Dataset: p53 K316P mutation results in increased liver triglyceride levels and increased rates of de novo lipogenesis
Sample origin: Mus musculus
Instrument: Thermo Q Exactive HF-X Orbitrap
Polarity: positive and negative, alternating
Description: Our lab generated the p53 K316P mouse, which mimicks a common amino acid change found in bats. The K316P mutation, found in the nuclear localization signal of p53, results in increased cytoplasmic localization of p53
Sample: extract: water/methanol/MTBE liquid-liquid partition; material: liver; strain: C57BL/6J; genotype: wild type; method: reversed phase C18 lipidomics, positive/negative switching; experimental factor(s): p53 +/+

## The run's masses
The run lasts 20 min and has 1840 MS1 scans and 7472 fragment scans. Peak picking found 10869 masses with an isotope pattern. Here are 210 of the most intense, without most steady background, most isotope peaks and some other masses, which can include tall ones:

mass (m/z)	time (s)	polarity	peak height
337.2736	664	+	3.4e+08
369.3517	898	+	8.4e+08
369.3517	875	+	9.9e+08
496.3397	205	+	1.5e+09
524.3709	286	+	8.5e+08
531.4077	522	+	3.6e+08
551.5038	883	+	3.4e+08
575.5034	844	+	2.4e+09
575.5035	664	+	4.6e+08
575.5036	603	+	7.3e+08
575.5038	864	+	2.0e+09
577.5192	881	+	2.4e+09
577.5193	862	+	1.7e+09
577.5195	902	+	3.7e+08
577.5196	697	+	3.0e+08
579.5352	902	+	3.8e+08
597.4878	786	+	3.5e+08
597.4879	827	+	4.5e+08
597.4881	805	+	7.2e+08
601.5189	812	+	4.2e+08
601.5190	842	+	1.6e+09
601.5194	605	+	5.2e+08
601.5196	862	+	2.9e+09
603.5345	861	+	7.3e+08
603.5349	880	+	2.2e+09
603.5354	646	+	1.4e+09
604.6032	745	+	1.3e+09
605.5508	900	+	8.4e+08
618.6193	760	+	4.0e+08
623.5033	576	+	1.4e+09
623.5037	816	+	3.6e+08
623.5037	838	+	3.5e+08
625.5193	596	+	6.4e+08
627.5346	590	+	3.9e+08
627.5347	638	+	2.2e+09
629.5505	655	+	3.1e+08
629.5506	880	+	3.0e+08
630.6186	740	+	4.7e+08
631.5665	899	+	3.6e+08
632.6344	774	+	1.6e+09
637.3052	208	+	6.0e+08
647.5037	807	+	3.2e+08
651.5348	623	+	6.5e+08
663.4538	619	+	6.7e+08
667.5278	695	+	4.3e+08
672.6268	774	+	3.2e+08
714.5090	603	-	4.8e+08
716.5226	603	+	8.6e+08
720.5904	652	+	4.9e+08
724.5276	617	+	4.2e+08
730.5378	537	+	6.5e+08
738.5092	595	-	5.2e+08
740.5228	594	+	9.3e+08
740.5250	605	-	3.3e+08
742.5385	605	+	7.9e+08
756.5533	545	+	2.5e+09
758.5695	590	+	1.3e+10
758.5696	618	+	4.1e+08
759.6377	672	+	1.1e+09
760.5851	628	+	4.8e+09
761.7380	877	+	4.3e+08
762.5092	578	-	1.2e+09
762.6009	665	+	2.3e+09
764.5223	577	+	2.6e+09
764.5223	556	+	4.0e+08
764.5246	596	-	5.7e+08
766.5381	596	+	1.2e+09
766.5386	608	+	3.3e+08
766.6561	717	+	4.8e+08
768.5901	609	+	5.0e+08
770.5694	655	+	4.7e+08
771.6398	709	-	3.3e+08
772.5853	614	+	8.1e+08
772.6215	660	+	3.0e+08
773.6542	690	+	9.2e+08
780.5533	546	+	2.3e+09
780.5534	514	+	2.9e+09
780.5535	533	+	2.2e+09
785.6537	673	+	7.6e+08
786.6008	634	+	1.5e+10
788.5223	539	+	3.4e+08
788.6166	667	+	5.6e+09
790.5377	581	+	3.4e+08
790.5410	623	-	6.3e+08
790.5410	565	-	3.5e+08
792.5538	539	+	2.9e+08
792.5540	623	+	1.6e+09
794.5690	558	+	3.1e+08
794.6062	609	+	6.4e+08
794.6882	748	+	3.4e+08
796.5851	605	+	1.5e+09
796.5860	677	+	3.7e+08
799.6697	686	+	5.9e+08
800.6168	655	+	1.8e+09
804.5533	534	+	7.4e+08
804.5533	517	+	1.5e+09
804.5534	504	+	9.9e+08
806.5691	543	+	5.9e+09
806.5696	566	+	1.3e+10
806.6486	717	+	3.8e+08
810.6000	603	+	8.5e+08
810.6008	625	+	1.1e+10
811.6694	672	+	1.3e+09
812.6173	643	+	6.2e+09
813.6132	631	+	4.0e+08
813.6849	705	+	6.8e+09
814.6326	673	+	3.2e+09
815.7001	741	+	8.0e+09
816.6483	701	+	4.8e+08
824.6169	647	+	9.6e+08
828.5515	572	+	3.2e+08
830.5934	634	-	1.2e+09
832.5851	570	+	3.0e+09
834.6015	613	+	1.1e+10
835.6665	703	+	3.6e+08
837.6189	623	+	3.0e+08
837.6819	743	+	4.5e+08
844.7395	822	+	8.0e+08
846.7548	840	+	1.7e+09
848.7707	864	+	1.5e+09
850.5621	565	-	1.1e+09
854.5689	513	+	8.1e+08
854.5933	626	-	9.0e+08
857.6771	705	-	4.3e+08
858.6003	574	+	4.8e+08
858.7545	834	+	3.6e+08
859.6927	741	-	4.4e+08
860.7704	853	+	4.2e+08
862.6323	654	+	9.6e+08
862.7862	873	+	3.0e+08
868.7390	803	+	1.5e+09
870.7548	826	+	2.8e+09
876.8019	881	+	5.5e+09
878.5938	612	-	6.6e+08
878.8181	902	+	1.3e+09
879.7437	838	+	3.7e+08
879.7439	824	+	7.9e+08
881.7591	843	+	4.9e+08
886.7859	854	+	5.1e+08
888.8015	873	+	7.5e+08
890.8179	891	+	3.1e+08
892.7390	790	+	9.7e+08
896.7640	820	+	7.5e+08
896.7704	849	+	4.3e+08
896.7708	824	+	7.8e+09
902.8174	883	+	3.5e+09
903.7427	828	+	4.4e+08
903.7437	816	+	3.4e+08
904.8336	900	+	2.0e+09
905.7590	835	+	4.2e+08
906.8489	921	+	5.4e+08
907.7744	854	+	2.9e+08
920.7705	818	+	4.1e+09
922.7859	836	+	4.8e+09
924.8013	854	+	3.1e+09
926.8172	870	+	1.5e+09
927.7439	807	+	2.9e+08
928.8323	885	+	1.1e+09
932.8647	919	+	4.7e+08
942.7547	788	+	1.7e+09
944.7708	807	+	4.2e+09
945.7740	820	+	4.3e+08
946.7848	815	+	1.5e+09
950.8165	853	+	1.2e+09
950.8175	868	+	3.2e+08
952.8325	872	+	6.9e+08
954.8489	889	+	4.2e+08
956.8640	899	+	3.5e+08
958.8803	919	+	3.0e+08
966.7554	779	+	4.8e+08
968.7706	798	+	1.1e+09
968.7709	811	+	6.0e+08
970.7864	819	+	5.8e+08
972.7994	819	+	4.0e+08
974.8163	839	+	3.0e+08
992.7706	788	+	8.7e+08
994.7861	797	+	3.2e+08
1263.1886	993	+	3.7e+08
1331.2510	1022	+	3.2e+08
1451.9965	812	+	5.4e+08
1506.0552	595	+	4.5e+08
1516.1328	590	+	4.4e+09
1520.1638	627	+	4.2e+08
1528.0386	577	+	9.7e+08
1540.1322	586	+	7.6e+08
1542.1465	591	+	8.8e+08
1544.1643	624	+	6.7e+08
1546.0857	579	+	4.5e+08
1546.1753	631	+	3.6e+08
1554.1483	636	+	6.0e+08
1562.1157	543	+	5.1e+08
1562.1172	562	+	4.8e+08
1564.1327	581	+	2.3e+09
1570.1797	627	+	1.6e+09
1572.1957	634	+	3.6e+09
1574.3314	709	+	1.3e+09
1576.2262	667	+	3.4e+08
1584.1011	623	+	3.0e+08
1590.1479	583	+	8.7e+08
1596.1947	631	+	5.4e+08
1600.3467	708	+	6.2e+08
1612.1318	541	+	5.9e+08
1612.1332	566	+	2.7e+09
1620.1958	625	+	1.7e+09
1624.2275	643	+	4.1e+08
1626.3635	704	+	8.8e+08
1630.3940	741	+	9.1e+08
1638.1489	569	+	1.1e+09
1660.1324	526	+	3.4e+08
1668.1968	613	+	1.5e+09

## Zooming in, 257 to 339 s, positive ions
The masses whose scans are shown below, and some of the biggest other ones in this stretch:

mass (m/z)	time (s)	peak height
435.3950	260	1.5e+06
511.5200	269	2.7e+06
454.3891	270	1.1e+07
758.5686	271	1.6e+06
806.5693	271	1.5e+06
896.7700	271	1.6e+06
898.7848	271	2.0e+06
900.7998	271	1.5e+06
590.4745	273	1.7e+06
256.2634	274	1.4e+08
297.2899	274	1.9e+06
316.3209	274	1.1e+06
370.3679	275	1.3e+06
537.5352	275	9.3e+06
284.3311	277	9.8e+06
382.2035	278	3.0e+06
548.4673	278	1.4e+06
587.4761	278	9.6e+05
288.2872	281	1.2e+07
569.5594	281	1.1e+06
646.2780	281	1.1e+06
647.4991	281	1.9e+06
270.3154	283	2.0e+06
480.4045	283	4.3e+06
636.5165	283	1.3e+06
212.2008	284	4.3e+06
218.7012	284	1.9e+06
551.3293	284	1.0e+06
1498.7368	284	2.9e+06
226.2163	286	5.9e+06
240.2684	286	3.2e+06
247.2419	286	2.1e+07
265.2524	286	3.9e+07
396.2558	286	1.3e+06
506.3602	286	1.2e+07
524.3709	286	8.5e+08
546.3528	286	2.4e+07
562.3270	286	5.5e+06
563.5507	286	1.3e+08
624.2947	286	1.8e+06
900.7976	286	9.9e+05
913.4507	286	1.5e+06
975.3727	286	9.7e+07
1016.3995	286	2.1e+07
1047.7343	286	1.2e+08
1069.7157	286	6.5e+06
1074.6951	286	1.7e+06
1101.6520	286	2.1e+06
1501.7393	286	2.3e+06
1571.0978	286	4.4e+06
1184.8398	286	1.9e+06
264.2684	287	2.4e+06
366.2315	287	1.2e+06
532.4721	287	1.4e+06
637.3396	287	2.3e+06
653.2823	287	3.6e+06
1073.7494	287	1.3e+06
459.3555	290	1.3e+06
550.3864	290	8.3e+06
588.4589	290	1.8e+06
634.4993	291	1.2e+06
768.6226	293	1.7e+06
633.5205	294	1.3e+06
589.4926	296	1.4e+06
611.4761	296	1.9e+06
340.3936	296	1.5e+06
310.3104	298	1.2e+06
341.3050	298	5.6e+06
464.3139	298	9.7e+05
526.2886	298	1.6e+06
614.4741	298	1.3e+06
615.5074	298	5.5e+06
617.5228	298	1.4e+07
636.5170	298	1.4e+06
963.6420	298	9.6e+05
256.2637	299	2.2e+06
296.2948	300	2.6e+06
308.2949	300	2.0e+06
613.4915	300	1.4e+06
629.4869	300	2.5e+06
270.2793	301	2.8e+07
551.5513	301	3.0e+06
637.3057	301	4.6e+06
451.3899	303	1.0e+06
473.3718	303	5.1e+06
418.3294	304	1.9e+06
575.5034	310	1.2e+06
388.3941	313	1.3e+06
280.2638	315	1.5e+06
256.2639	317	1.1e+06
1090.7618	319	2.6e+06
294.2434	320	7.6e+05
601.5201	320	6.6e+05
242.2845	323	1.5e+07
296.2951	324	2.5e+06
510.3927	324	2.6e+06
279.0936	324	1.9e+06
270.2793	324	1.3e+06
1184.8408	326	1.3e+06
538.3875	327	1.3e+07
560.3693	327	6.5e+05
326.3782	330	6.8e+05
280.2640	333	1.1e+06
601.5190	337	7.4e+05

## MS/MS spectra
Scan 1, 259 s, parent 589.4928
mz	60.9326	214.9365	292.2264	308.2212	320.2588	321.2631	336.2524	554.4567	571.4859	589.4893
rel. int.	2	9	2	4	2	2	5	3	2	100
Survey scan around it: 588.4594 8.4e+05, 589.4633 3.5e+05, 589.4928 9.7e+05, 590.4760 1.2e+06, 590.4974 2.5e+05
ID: Precursor loses H2O + NH3 to 554.4567.

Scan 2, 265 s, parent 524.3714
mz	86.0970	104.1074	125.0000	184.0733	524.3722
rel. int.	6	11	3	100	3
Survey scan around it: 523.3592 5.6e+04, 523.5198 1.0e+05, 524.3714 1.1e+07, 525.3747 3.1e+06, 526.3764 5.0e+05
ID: [M+H]+ of LPC 18:0, C26H54NO7P (rule-based lipid annotation).
Annotated peaks: 524.3722: C26H55NO7P+ precursor; 184.0733: C5H15NO4P+; 104.1074: C5H14NO+; 86.0970: C5H12N+

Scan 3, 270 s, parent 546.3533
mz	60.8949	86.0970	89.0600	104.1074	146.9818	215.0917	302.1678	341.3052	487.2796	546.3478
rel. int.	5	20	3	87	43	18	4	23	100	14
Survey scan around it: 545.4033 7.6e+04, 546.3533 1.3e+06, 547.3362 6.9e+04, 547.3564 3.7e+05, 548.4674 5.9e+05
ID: Elutes with scan 2, and the two masses fit one molecule, C26H54NO7P, as [M+H]+ there and [M+Na]+ here. C26H54NO7P, seen as [M+Na]+: LPC 18:0.
Annotated peaks: 487.2796: C23H45NaO7P+; 341.3052: C21H41O3+; 146.9818: C2H5NaO4P+; 104.1074: C5H14NO+; 86.0970: C5H12N+

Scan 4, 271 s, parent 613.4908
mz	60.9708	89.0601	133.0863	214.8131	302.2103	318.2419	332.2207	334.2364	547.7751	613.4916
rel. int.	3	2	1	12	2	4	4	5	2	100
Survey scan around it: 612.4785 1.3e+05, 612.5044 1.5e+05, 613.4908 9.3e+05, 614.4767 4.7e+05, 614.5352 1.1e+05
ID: Low-mass fragments fit 133.0863 C6H13O3+, 89.0601 C4H9O2+. Often a marker: 89.0601 (polyethylene glycol unit); isomers are possible.

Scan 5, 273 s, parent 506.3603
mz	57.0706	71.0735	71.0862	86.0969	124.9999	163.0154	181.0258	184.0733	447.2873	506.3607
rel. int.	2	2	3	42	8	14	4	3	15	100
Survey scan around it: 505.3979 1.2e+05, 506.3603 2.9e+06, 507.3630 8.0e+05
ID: Elutes with scan 2, and the two masses fit one molecule, C26H54NO7P, as [M+H]+ there and [M+H-H2O]+ here. That would make the ion C26H53NO6P+.
Annotated peaks: 506.3607: C26H53NO6P+ precursor; 447.2873: C23H44O6P+; 184.0733: C5H15NO4P+; 181.0258: C5H10O5P+; 163.0154: C5H8O4P+; 124.9999: C2H6O4P+; 86.0969: C5H12N+; 71.0862: C5H11+; 57.0706: C4H9+

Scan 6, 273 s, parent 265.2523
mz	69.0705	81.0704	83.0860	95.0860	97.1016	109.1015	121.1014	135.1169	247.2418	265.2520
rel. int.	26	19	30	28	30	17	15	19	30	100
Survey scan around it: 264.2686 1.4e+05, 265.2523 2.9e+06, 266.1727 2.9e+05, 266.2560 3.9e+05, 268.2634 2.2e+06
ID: Ion formula C18H33O+; adduct and structure open. (p = 1.00). Likely class: Fatty Acyls.
Annotated peaks: 265.2520: C18H33O+ precursor; 135.1169: C10H15+; 121.1014: C9H13+; 109.1015: C8H13+; 97.1016: C7H13+; 95.0860: C7H11+; 83.0860: C6H11+; 81.0704: C6H9+; 69.0705: C5H9+

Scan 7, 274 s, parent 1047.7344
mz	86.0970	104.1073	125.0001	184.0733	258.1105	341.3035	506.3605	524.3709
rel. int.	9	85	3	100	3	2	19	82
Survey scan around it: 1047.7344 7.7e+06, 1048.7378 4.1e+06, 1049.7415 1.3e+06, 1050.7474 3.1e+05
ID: Appears at about the same time as scan 2, and together they fit one molecule, C26H54NO7P, as [M+H]+ there and [2M+H]+ here. So this ion is probably C52H109N2O14P2+.
Annotated peaks: 506.3605: C26H53NO6P+; 184.0733: C5H15NO4P+; 104.1073: C5H14NO+; 86.0970: C5H12N+

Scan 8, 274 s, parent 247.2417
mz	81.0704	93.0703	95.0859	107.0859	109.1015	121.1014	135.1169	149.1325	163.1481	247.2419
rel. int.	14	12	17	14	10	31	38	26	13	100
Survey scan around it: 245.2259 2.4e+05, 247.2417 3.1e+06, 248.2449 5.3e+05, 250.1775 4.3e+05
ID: Ion formula C18H31+; adduct and structure open. (p = 1.00).
Annotated peaks: 247.2419: C18H31+ precursor; 163.1481: C12H19+; 149.1325: C11H17+; 135.1169: C10H15+; 121.1014: C9H13+; 109.1015: C8H13+; 107.0859: C8H11+; 95.0859: C7H11+; 93.0703: C7H9+; 81.0704: C6H9+

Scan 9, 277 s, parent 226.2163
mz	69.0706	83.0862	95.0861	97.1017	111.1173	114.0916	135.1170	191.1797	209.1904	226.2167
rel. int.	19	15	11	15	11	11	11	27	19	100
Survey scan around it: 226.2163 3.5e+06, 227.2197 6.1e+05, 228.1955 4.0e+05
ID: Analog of FA 18:1 amide; mass difference -56.0626, -C4H8. So [M+H]+ of C14H27NO. Reads as C4H8 fewer (shorter chain).
Annotated peaks: 226.2167: C14H28NO+ precursor; 209.1904: C14H25O+; 191.1797: C14H23+; 114.0916: C6H12NO+; 111.1173: C8H15+; 97.1017: C7H13+; 95.0861: C7H11+; 83.0862: C6H11+; 69.0706: C5H9+

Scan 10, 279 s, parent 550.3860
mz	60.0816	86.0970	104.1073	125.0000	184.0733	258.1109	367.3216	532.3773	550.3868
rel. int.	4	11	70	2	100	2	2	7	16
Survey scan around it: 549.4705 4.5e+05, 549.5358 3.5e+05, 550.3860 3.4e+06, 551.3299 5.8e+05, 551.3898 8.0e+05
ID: Level 3: LPC 20:1 | C28H56NO7P | [M+H]+.
Annotated peaks: 550.3868: C28H57NO7P+ precursor; 532.3773: C28H55NO6P+; 184.0733: C5H15NO4P+; 104.1073: C5H14NO+; 86.0970: C5H12N+

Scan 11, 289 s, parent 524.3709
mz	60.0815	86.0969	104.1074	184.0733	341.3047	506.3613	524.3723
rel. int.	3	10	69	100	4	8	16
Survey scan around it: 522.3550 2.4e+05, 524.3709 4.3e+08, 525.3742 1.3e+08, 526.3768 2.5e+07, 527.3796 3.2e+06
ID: Level 3: LPC 18:0 | C26H54NO7P | [M+H]+.
Annotated peaks: 524.3723: C26H55NO7P+ precursor; 506.3613: C26H53NO6P+; 184.0733: C5H15NO4P+; 104.1074: C5H14NO+; 86.0969: C5H12N+

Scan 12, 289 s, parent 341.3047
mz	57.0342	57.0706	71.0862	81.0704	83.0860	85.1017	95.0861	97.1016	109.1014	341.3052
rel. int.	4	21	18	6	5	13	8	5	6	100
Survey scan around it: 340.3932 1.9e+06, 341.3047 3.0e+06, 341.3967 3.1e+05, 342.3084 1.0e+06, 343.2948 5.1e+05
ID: [M+H-H2O]+ of MG 18:0, C21H42O4. (p = 0.92).
Annotated peaks: 341.3052: C21H41O3+ precursor; 109.1014: C8H13+; 97.1016: C7H13+; 95.0861: C7H11+; 85.1017: C6H13+; 83.0860: C6H11+; 81.0704: C6H9+; 71.0862: C5H11+; 57.0706: C4H9+; 57.0342: C3H5O+

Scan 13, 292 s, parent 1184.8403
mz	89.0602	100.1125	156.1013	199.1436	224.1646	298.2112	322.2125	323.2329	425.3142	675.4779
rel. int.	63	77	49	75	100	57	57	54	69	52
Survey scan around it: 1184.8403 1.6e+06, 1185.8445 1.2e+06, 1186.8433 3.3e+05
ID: Ion formula C62H110N11O11+; adduct and structure open. (p = 0.92).
Annotated peaks: 298.2112: C11H24N9O+; 224.1646: C13H22NO2+; 100.1125: C6H14N+

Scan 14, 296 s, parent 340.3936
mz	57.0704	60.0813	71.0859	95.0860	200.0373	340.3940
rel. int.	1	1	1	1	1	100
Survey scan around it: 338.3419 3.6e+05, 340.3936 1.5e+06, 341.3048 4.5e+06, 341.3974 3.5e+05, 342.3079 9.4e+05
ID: Best ion formula, uncertain: C23H50N+. (p = 0.73).
Annotated peaks: 340.3940: C23H50N+ precursor; 71.0859: C5H11+; 60.0813: C3H10N+; 57.0704: C4H9+

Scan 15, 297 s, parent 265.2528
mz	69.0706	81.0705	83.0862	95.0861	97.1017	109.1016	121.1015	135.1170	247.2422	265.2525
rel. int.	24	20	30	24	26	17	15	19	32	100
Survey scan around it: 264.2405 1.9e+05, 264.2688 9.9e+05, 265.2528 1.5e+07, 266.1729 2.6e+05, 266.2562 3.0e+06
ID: Ion formula C18H33O+; adduct and structure open. (p = 1.00). Likely class: Fatty Acyls.
Annotated peaks: 265.2525: C18H33O+ precursor; 247.2422: C18H31+; 135.1170: C10H15+; 121.1015: C9H13+; 109.1016: C8H13+; 97.1017: C7H13+; 95.0861: C7H11+; 83.0862: C6H11+; 81.0705: C6H9+; 69.0706: C5H9+

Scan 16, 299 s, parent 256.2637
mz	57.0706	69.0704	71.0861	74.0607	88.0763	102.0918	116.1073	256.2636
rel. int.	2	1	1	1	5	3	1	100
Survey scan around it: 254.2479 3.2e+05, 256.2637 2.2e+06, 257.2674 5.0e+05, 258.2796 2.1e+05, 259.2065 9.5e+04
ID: [M+H]+ of Palmitamide (C16H33NO); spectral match. CCCCCCCCCCCCCCCC(N)=O The spectrum does not place double bonds or branches.
Annotated peaks: 256.2636: C16H34NO+ precursor; 116.1073: C6H14NO+; 102.0918: C5H12NO+; 88.0763: C4H10NO+; 74.0607: C3H8NO+; 71.0861: C5H11+; 69.0704: C5H9+; 57.0706: C4H9+

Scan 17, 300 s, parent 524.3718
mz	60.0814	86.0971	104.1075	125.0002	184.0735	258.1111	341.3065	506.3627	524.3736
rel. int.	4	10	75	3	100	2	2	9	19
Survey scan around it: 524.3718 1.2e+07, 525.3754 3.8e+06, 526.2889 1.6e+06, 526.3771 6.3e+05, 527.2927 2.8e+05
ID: Lipid: LPC 18:0 (C26H54NO7P, [M+H]+).
Annotated peaks: 524.3736: C26H55NO7P+ precursor; 506.3627: C26H53NO6P+; 184.0735: C5H15NO4P+; 104.1075: C5H14NO+; 86.0971: C5H12N+

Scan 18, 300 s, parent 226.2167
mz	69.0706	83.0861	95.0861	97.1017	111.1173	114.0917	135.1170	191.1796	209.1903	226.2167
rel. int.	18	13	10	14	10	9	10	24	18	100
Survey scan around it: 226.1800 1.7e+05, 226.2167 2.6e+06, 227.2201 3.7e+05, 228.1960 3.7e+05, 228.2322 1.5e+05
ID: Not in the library, but it fragments like FA 18:1 amide offset by -56.0626 = -C4H8. Likely C14H27NO, observed as [M+H]+. Reads as C4H8 fewer (shorter chain).
Annotated peaks: 226.2167: C14H28NO+ precursor; 209.1903: C14H25O+; 191.1796: C14H23+; 114.0917: C6H12NO+; 111.1173: C8H15+; 97.1017: C7H13+; 95.0861: C7H11+; 83.0861: C6H11+; 69.0706: C5H9+

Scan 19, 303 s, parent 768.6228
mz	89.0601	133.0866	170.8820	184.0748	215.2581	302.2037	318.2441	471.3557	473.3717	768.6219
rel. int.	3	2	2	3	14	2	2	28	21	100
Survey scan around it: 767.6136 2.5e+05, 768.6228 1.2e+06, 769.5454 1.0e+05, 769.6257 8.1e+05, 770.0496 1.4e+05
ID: Low-mass fragments fit 133.0866 C6H13O3+, 89.0601 C4H9O2+.

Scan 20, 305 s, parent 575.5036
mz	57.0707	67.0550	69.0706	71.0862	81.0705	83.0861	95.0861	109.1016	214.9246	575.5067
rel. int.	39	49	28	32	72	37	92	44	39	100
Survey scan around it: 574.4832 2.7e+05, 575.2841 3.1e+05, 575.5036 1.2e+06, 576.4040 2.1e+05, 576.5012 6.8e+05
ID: Ion formula C37H67O4+; adduct and structure open. (p = 1.00). Likely class: Glycerolipids.
Annotated peaks: 575.5067: C37H67O4+ precursor; 109.1016: C8H13+; 95.0861: C7H11+; 83.0861: C6H11+; 81.0705: C6H9+; 71.0862: C5H11+; 69.0706: C5H9+; 67.0550: C5H7+; 57.0707: C4H9+

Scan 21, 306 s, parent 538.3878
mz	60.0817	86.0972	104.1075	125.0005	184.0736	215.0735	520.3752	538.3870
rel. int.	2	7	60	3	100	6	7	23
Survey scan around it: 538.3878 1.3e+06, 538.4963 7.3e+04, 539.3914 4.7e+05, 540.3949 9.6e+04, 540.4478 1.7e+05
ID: lysophosphatidylcholine; LPC 19:0; C27H56NO7P; [M+H]+.
Annotated peaks: 538.3870: C27H57NO7P+ precursor; 184.0736: C5H15NO4P+; 104.1075: C5H14NO+; 86.0972: C5H12N+

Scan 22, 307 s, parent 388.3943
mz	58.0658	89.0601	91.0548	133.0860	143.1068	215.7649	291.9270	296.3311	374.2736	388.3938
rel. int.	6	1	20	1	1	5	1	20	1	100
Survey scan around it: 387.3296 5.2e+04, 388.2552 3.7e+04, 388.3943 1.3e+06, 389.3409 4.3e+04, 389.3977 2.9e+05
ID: [M]+ of C27H50N: N-Benzyldimethylstearyl ammonium, CCCCCCCCCCCCCCCCCC[N+](C)(C)Cc1ccccc1, or an isomer much like it. (p = 0.95).
Annotated peaks: 388.3938: C27H50N+ precursor; 91.0548: C7H7+; 58.0658: C3H8N+

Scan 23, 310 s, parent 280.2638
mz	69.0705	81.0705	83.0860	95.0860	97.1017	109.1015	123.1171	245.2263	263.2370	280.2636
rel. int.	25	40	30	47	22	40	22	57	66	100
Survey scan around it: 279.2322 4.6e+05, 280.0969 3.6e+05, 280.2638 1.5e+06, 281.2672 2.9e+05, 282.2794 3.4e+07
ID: Ion formula C18H34NO+; adduct and structure open. (p = 1.00).
Annotated peaks: 280.2636: C18H34NO+ precursor; 263.2370: C18H31O+; 245.2263: C18H29+; 123.1171: C9H15+; 109.1015: C8H13+; 97.1017: C7H13+; 95.0860: C7H11+; 83.0860: C6H11+; 81.0705: C6H9+; 69.0705: C5H9+

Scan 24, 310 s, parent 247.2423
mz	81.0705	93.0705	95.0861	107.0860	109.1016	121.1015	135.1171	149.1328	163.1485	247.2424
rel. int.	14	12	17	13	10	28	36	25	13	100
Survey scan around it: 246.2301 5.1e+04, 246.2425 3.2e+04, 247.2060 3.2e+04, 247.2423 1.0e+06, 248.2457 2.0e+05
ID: This mass peaks at the same time as that of scan 15, which has this ion among its fragments, so it may be a piece formed before the scan. Without that clue: Ion formula C18H31+; adduct and structure open. (p = 1.00).
Annotated peaks: 247.2424: C18H31+ precursor; 163.1485: C12H19+; 149.1328: C11H17+; 135.1171: C10H15+; 121.1015: C9H13+; 109.1016: C8H13+; 107.0860: C8H11+; 95.0861: C7H11+; 93.0705: C7H9+; 81.0705: C6H9+

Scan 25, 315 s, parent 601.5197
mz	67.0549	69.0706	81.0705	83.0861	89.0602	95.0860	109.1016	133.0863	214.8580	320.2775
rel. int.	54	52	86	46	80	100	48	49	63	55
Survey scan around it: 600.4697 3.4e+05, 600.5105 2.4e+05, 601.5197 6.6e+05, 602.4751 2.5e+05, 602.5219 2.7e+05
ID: Best ion formula, uncertain: C39H69O4+.
Annotated peaks: 109.1016: C8H13+; 95.0860: C7H11+; 83.0861: C6H11+; 81.0705: C6H9+; 69.0706: C5H9+; 67.0549: C5H7+

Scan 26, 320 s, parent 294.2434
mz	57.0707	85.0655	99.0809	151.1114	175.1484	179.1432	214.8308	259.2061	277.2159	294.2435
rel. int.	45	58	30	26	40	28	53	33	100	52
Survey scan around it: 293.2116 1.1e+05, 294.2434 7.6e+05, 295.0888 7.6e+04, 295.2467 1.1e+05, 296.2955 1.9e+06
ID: Best ion formula, uncertain: C18H32NO2+. (p = 0.84).
Annotated peaks: 294.2435: C18H32NO2+ precursor; 259.2061: C18H27O+; 179.1432: C12H19O+; 175.1484: C13H19+; 151.1114: C10H15O+; 99.0809: C6H11O+; 85.0655: C5H9O+; 57.0707: C4H9+

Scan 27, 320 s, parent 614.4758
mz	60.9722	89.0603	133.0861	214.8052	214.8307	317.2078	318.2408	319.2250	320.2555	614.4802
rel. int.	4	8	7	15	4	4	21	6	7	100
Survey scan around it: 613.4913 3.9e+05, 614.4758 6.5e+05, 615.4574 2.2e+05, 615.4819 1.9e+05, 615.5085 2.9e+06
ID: Low-mass fragments fit 133.0861 C6H13O3+, 89.0603 C4H9O2+. Often a marker: 133.0861 (polyethylene glycol unit), 89.0603 (polyethylene glycol unit); isomers are possible.

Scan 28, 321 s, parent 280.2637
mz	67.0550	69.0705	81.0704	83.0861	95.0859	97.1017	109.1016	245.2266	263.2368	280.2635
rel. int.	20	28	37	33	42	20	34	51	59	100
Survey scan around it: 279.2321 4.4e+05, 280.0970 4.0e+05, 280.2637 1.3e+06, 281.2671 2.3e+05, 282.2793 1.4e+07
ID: Ion formula C18H34NO+; adduct and structure open. (p = 1.00). Likely class: Fatty Acyls.
Annotated peaks: 280.2635: C18H34NO+ precursor; 245.2266: C18H29+; 109.1016: C8H13+; 97.1017: C7H13+; 95.0859: C7H11+; 83.0861: C6H11+; 81.0704: C6H9+; 69.0705: C5H9+; 67.0550: C5H7+

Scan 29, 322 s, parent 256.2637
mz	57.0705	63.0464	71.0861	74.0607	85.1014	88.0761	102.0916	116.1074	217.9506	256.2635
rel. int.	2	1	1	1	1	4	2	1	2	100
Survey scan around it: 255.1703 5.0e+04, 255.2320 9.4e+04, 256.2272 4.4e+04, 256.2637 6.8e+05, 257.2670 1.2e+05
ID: [M+H]+ of C16H33NO; probably Palmitamide, CCCCCCCCCCCCCCCC(N)=O or a near isomer. (p = 0.84). Likely class: Fatty Acyls.
Annotated peaks: 256.2635: C16H34NO+ precursor; 116.1074: C6H14NO+; 102.0916: C5H12NO+; 88.0761: C4H10NO+; 85.1014: C6H13+; 74.0607: C3H8NO+; 71.0861: C5H11+; 57.0705: C4H9+

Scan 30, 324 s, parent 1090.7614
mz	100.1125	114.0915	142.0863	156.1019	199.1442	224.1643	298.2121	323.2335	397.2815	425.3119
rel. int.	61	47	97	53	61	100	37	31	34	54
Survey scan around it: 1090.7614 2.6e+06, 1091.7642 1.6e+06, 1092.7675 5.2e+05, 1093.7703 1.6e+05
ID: Likely formula C55H99N11O11 ([M+H]+, ion C55H100N11O11+). (p = 0.78).
Candidates for C55H99N11O11 [M+H]+, with the chance of each: CCC1NC(=O)CN(C)C(=O)C(C(C)C)N(C)C(=O)C(CC(C)C)N(C)C(=O)C(CC(C)C)N(C)C(=O)C(C)NC(=O)C(C)NC(=O)C(CC(C)C)N(C)C(=O)C(C(C)C)NC(=O)C(CC(C)C)N(C)C(=O)CN(C)C1=O 17%; other 83%
Annotated peaks: 323.2335: C18H31N2O3+; 298.2121: C13H26N6O2+•; 199.1442: C10H19N2O2+; 156.1019: C8H14NO2+; 142.0863: C7H12NO2+; 114.0915: C6H12NO+; 100.1125: C6H14N+

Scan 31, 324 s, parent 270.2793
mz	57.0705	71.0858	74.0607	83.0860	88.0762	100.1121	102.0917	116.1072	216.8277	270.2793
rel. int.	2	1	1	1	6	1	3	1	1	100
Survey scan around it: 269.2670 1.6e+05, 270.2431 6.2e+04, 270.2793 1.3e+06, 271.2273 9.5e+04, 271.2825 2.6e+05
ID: [M+H]+ of C17H35NO; a weak lead is Heptadecanamide, CCCCCCCCCCCCCCCCC(N)=O or something close to it. (p = 0.58). Likely class: Fatty Acyls.
Annotated peaks: 270.2793: C17H36NO+ precursor; 116.1072: C6H14NO+; 102.0917: C5H12NO+; 100.1121: C6H14N+; 88.0762: C4H10NO+; 83.0860: C6H11+; 74.0607: C3H8NO+; 71.0858: C5H11+; 57.0705: C4H9+

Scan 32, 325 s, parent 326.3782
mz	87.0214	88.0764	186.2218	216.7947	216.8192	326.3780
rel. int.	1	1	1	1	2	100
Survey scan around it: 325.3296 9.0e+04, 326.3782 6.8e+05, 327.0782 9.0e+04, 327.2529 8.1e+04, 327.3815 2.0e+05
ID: Best ion formula, uncertain: C22H48N+.

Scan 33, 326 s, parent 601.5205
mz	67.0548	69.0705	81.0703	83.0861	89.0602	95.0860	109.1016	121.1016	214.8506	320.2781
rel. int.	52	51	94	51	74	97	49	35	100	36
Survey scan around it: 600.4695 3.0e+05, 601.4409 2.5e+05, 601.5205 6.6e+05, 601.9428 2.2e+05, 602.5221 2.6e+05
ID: Best ion formula, uncertain: C39H69O4+. (p = 0.89) The spectrum may be mixed.
Annotated peaks: 121.1016: C9H13+; 109.1016: C8H13+; 95.0860: C7H11+; 83.0861: C6H11+; 81.0703: C6H9+; 69.0705: C5H9+; 67.0548: C5H7+

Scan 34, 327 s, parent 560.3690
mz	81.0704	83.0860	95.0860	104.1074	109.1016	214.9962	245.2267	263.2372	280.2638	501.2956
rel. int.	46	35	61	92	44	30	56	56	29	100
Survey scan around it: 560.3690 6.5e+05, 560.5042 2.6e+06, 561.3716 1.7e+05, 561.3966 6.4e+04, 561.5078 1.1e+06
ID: This mass peaks at the same time as that of scan 21, and the two masses fit one molecule, C27H56NO7P, as [M+H]+ there and [M+Na]+ here. A weak lead: LPC 19:0, C27H56NO7P, [M+Na]+. This ion alone may not settle the call. (p = 0.52) The spectrum may be mixed.
Annotated peaks: 501.2956: C24H47NaO7P+; 280.2638: C18H34NO+; 263.2372: C18H31O+; 245.2267: C18H29+; 109.1016: C8H13+; 104.1074: C5H14NO+; 95.0860: C7H11+; 83.0860: C6H11+; 81.0704: C6H9+

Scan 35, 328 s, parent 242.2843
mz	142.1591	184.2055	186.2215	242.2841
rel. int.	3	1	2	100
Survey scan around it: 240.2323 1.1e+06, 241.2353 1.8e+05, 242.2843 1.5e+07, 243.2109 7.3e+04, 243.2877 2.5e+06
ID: [M]+ of C16H36N; probably Tetrabutylammonium, CCCC[N+](CCCC)(CCCC)CCCC or a near isomer. (p = 0.88). Likely class: Organonitrogen compounds.
Candidates for C16H36N [M]+, with the chance of each: Tetrabutylammonium, CCCC[N+](CCCC)(CCCC)CCCC 48%; other 52%
Annotated peaks: 242.2841: C16H36N+ precursor; 186.2215: C12H28N+; 142.1591: C9H20N+

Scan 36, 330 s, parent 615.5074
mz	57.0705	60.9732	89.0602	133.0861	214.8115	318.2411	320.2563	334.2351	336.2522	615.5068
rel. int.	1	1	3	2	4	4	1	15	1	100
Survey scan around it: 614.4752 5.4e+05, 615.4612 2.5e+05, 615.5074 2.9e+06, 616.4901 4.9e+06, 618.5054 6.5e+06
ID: Best ion formula, uncertain: C36H68N2NaO4+.

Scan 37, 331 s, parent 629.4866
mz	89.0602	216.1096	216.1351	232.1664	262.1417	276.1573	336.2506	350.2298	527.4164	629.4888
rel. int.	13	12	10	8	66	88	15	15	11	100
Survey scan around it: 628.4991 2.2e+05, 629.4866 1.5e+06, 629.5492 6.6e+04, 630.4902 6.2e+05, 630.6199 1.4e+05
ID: Low-mass fragments fit 89.0602 C4H9O2+.

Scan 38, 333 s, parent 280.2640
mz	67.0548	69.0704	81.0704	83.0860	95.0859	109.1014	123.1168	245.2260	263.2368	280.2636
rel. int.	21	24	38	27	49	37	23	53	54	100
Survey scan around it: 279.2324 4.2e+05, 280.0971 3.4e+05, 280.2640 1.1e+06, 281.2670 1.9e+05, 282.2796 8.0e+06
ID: Ion formula C18H34NO+; adduct and structure open. (p = 1.00). Likely class: Fatty Acyls.
Annotated peaks: 280.2636: C18H34NO+ precursor; 123.1168: C9H15+; 109.1014: C8H13+; 95.0859: C7H11+; 83.0860: C6H11+; 81.0704: C6H9+; 69.0704: C5H9+; 67.0548: C5H7+

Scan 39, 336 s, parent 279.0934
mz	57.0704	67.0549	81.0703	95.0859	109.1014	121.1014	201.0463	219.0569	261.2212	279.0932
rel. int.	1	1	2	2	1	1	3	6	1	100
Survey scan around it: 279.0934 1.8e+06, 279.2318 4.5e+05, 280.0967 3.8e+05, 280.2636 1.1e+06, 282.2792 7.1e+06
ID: Ion formula C18H16OP+; adduct and structure open.

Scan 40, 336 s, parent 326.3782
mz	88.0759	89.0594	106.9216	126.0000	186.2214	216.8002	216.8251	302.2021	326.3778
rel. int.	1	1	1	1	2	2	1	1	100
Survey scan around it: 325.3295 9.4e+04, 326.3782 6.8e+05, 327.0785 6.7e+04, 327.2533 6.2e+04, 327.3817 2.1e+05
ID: Best ion formula, uncertain: C22H48N+.

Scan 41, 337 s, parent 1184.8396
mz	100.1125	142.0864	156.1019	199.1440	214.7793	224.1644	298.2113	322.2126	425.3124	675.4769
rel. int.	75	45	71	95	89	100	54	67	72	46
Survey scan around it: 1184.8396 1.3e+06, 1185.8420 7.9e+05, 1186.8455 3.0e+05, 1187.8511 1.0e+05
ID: [M+H]+ of C62H109N11O11; a weak lead is CC=CCC(C)C=C1C(=O)NC(CC)C(=O)N(C)CC(=O)N(C)C(CC(C)C)C(=O)NC(C(C)C)C(=O)N(C)C(CC(C)C)C(=O)NC(C)C(=O)NC(C)C(=O)N(C)C(CC(C)C)C(=O)N(C)C(CC(C)C)C(=O)N(C)C(C(C)C)C(=O)N1C or something close to it. (p = 0.52).
Candidates, with the chance of each: CC=CCC(C)C=C1C(=O)NC(CC)C(=O)N(C)CC(=O)N(C)C(CC(C)C)C(=O)NC(C(C)C)C(=O)N(C)C(CC(C)C)C(=O)NC(C)C(=O)NC(C)C(=O)N(C)C(CC(C)C)C(=O)N(C)C(CC(C)C)C(=O)N(C)C(C(C)C)C(=O)N1C as [M+H]+ 21%; CC=CCC(C)C1CC(C)C2C(=O)N(C)C1C(=O)NC(CC)C(=O)N(C)CC(=O)N(C)C(CC(C)C)C(=O)NC(C(C)C)C(=O)N(C)C(CC(C)C)C(=O)NC(C)C(=O)NC(C)C(=O)N(C)C(CC(C)C)C(=O)N(C)C(CC(C)C)C(=O)N2C as [M+H]+ 5%; Isocyclosporin A, CC=CCC(C)C1OC(=O)C(C(C)C)N(C)C(=O)C(CC(C)C)N(C)C(=O)C(CC(C)C)N(C)C(=O)C(C)NC(=O)C(C)NC(=O)C(CC(C)C)N(C)C(=O)C(C(C)C)NC(=O)C(CC(C)C)N(C)C(=O)CN(C)C(=O)C(CC)NC(=O)C1NC as [M+H-H2O]+ 3%; other 71%
Annotated peaks: 298.2113: C11H24N9O+; 199.1440: C10H19N2O2+; 156.1019: C8H14NO2+; 142.0864: C7H12NO2+; 100.1125: C6H14N+

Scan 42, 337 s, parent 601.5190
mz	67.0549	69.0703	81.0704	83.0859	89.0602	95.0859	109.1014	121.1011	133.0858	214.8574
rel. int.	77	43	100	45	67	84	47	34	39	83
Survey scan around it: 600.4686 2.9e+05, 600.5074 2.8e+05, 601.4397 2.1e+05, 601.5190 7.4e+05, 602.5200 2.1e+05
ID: Best ion formula, uncertain: C39H69O4+.
Annotated peaks: 121.1011: C9H13+; 109.1014: C8H13+; 95.0859: C7H11+; 83.0859: C6H11+; 81.0704: C6H9+; 69.0703: C5H9+; 67.0549: C5H7+

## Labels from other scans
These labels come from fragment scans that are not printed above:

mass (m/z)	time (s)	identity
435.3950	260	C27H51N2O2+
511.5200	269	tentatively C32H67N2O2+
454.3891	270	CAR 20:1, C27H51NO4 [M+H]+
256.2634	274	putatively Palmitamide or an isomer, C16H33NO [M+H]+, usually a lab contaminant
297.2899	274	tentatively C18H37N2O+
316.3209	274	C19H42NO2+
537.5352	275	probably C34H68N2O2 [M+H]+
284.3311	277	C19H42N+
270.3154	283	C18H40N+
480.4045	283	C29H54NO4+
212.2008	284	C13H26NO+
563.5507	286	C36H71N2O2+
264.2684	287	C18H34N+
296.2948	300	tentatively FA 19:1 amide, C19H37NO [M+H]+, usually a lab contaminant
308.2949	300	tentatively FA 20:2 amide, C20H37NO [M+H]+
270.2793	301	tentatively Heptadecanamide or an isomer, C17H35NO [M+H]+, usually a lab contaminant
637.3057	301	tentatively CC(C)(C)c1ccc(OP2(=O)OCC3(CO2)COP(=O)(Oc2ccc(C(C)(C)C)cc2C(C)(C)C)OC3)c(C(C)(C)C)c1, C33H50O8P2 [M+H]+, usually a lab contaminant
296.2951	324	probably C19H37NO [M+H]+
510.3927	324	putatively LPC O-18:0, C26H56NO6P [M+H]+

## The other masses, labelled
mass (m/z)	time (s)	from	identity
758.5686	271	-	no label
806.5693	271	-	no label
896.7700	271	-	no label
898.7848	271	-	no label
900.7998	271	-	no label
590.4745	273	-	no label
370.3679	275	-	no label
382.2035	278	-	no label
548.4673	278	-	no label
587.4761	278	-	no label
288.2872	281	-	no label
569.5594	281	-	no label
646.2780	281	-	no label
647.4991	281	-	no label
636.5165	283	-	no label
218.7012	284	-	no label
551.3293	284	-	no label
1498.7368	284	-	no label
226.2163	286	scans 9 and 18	probably C14H27NO [M+H]+
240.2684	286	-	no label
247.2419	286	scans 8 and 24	C18H31+
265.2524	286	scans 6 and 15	C18H33O+
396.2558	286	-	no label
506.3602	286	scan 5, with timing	probably [M+H-H2O]+ of the molecule that gives 524.3709 (LPC 18:0)
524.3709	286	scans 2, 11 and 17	LPC 18:0, C26H54NO7P [M+H]+
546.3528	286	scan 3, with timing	probably [M+Na]+ of the molecule that gives 524.3709 (LPC 18:0)
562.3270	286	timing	probably [M+K]+ of the molecule that gives 524.3709 (LPC 18:0)
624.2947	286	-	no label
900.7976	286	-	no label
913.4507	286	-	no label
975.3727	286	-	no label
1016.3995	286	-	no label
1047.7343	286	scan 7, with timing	probably [2M+H]+ of the molecule that gives 524.3709 (LPC 18:0)
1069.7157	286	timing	probably [2M+Na]+ of the molecule that gives 524.3709 (LPC 18:0)
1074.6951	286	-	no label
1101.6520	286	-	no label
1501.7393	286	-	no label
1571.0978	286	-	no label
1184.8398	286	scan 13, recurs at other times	C62H110N11O11+ (perhaps background, or a peak's tail)
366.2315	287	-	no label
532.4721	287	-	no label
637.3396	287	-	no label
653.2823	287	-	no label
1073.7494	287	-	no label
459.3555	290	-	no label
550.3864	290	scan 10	LPC 20:1, C28H56NO7P [M+H]+
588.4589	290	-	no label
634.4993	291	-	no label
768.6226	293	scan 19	no label
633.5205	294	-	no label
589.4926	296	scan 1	no label
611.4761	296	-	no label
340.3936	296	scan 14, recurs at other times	tentatively C23H50N+ (perhaps background, or a peak's tail)
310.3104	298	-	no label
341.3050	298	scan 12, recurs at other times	MG 18:0, C21H42O4 [M+H-H2O]+ (perhaps background, or a peak's tail)
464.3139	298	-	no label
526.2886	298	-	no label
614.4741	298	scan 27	no label
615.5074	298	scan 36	tentatively C36H68N2NaO4+
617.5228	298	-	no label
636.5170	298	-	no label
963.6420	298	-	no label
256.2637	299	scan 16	putatively Palmitamide or an isomer, C16H33NO [M+H]+, usually a lab contaminant
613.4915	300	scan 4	no label
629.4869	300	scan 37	no label
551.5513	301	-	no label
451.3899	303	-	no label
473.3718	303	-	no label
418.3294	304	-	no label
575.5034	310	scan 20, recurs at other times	C37H67O4+ (perhaps background, or a peak's tail)
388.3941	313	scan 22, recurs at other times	N-Benzyldimethylstearyl ammonium or an isomer, C27H50N [M]+, usually a lab contaminant (perhaps background, or a peak's tail)
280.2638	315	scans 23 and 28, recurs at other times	C18H34NO+ (perhaps background, or a peak's tail)
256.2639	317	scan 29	likely Palmitamide or an isomer, C16H33NO [M+H]+, usually a lab contaminant
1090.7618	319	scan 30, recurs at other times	probably C55H99N11O11 [M+H]+ (perhaps background, or a peak's tail)
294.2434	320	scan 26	tentatively C18H32NO2+
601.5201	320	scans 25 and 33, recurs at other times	tentatively C39H69O4+ (perhaps background, or a peak's tail)
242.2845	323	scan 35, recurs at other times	likely Tetrabutylammonium or an isomer, C16H36N [M]+, usually a lab contaminant (perhaps background, or a peak's tail)
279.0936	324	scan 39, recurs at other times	probably C18H16OP+ (perhaps background, or a peak's tail)
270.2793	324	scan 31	tentatively Heptadecanamide or an isomer, C17H35NO [M+H]+, usually a lab contaminant
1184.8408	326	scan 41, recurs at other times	tentatively CC=CCC(C)C=C1C(=O)NC(CC)C(=O)N(C)CC(=O)N(C)C(CC(C)C)C(=O)NC(C(C)C)C(=O)N(C)C(CC(C)C)C(=O)NC(C)C(=O)NC(C)C(=O)N(C)C(CC(C)C)C(=O)N(C)C(CC(C)C)C(=O)N(C)C(C(C)C)C(=O)N1C or an isomer, C62H109N11O11 [M+H]+ (perhaps background, or a peak's tail)
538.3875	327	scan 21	LPC 19:0, C27H56NO7P [M+H]+
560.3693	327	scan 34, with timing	probably [M+Na]+ of the molecule that gives 538.3875 (LPC 19:0)
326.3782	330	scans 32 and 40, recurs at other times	tentatively C22H48N+ (perhaps background, or a peak's tail)
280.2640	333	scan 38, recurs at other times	C18H34NO+ (perhaps background, or a peak's tail)
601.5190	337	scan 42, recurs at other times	tentatively C39H69O4+ (perhaps background, or a peak's tail)

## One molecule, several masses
- At 286 s, 6 masses probably come from one molecule, LPC 18:0 (C26H54NO7P): 524.3709 [M+H]+, 546.3528 [M+Na]+, 562.3270 [M+K]+, 506.3602 [M+H-H2O]+, 1047.7343 [2M+H]+ and 1069.7157 [2M+Na]+.
- At 327 s, 2 masses probably come from one molecule, LPC 19:0 (C27H56NO7P): 538.3875 [M+H]+ and 560.3693 [M+Na]+.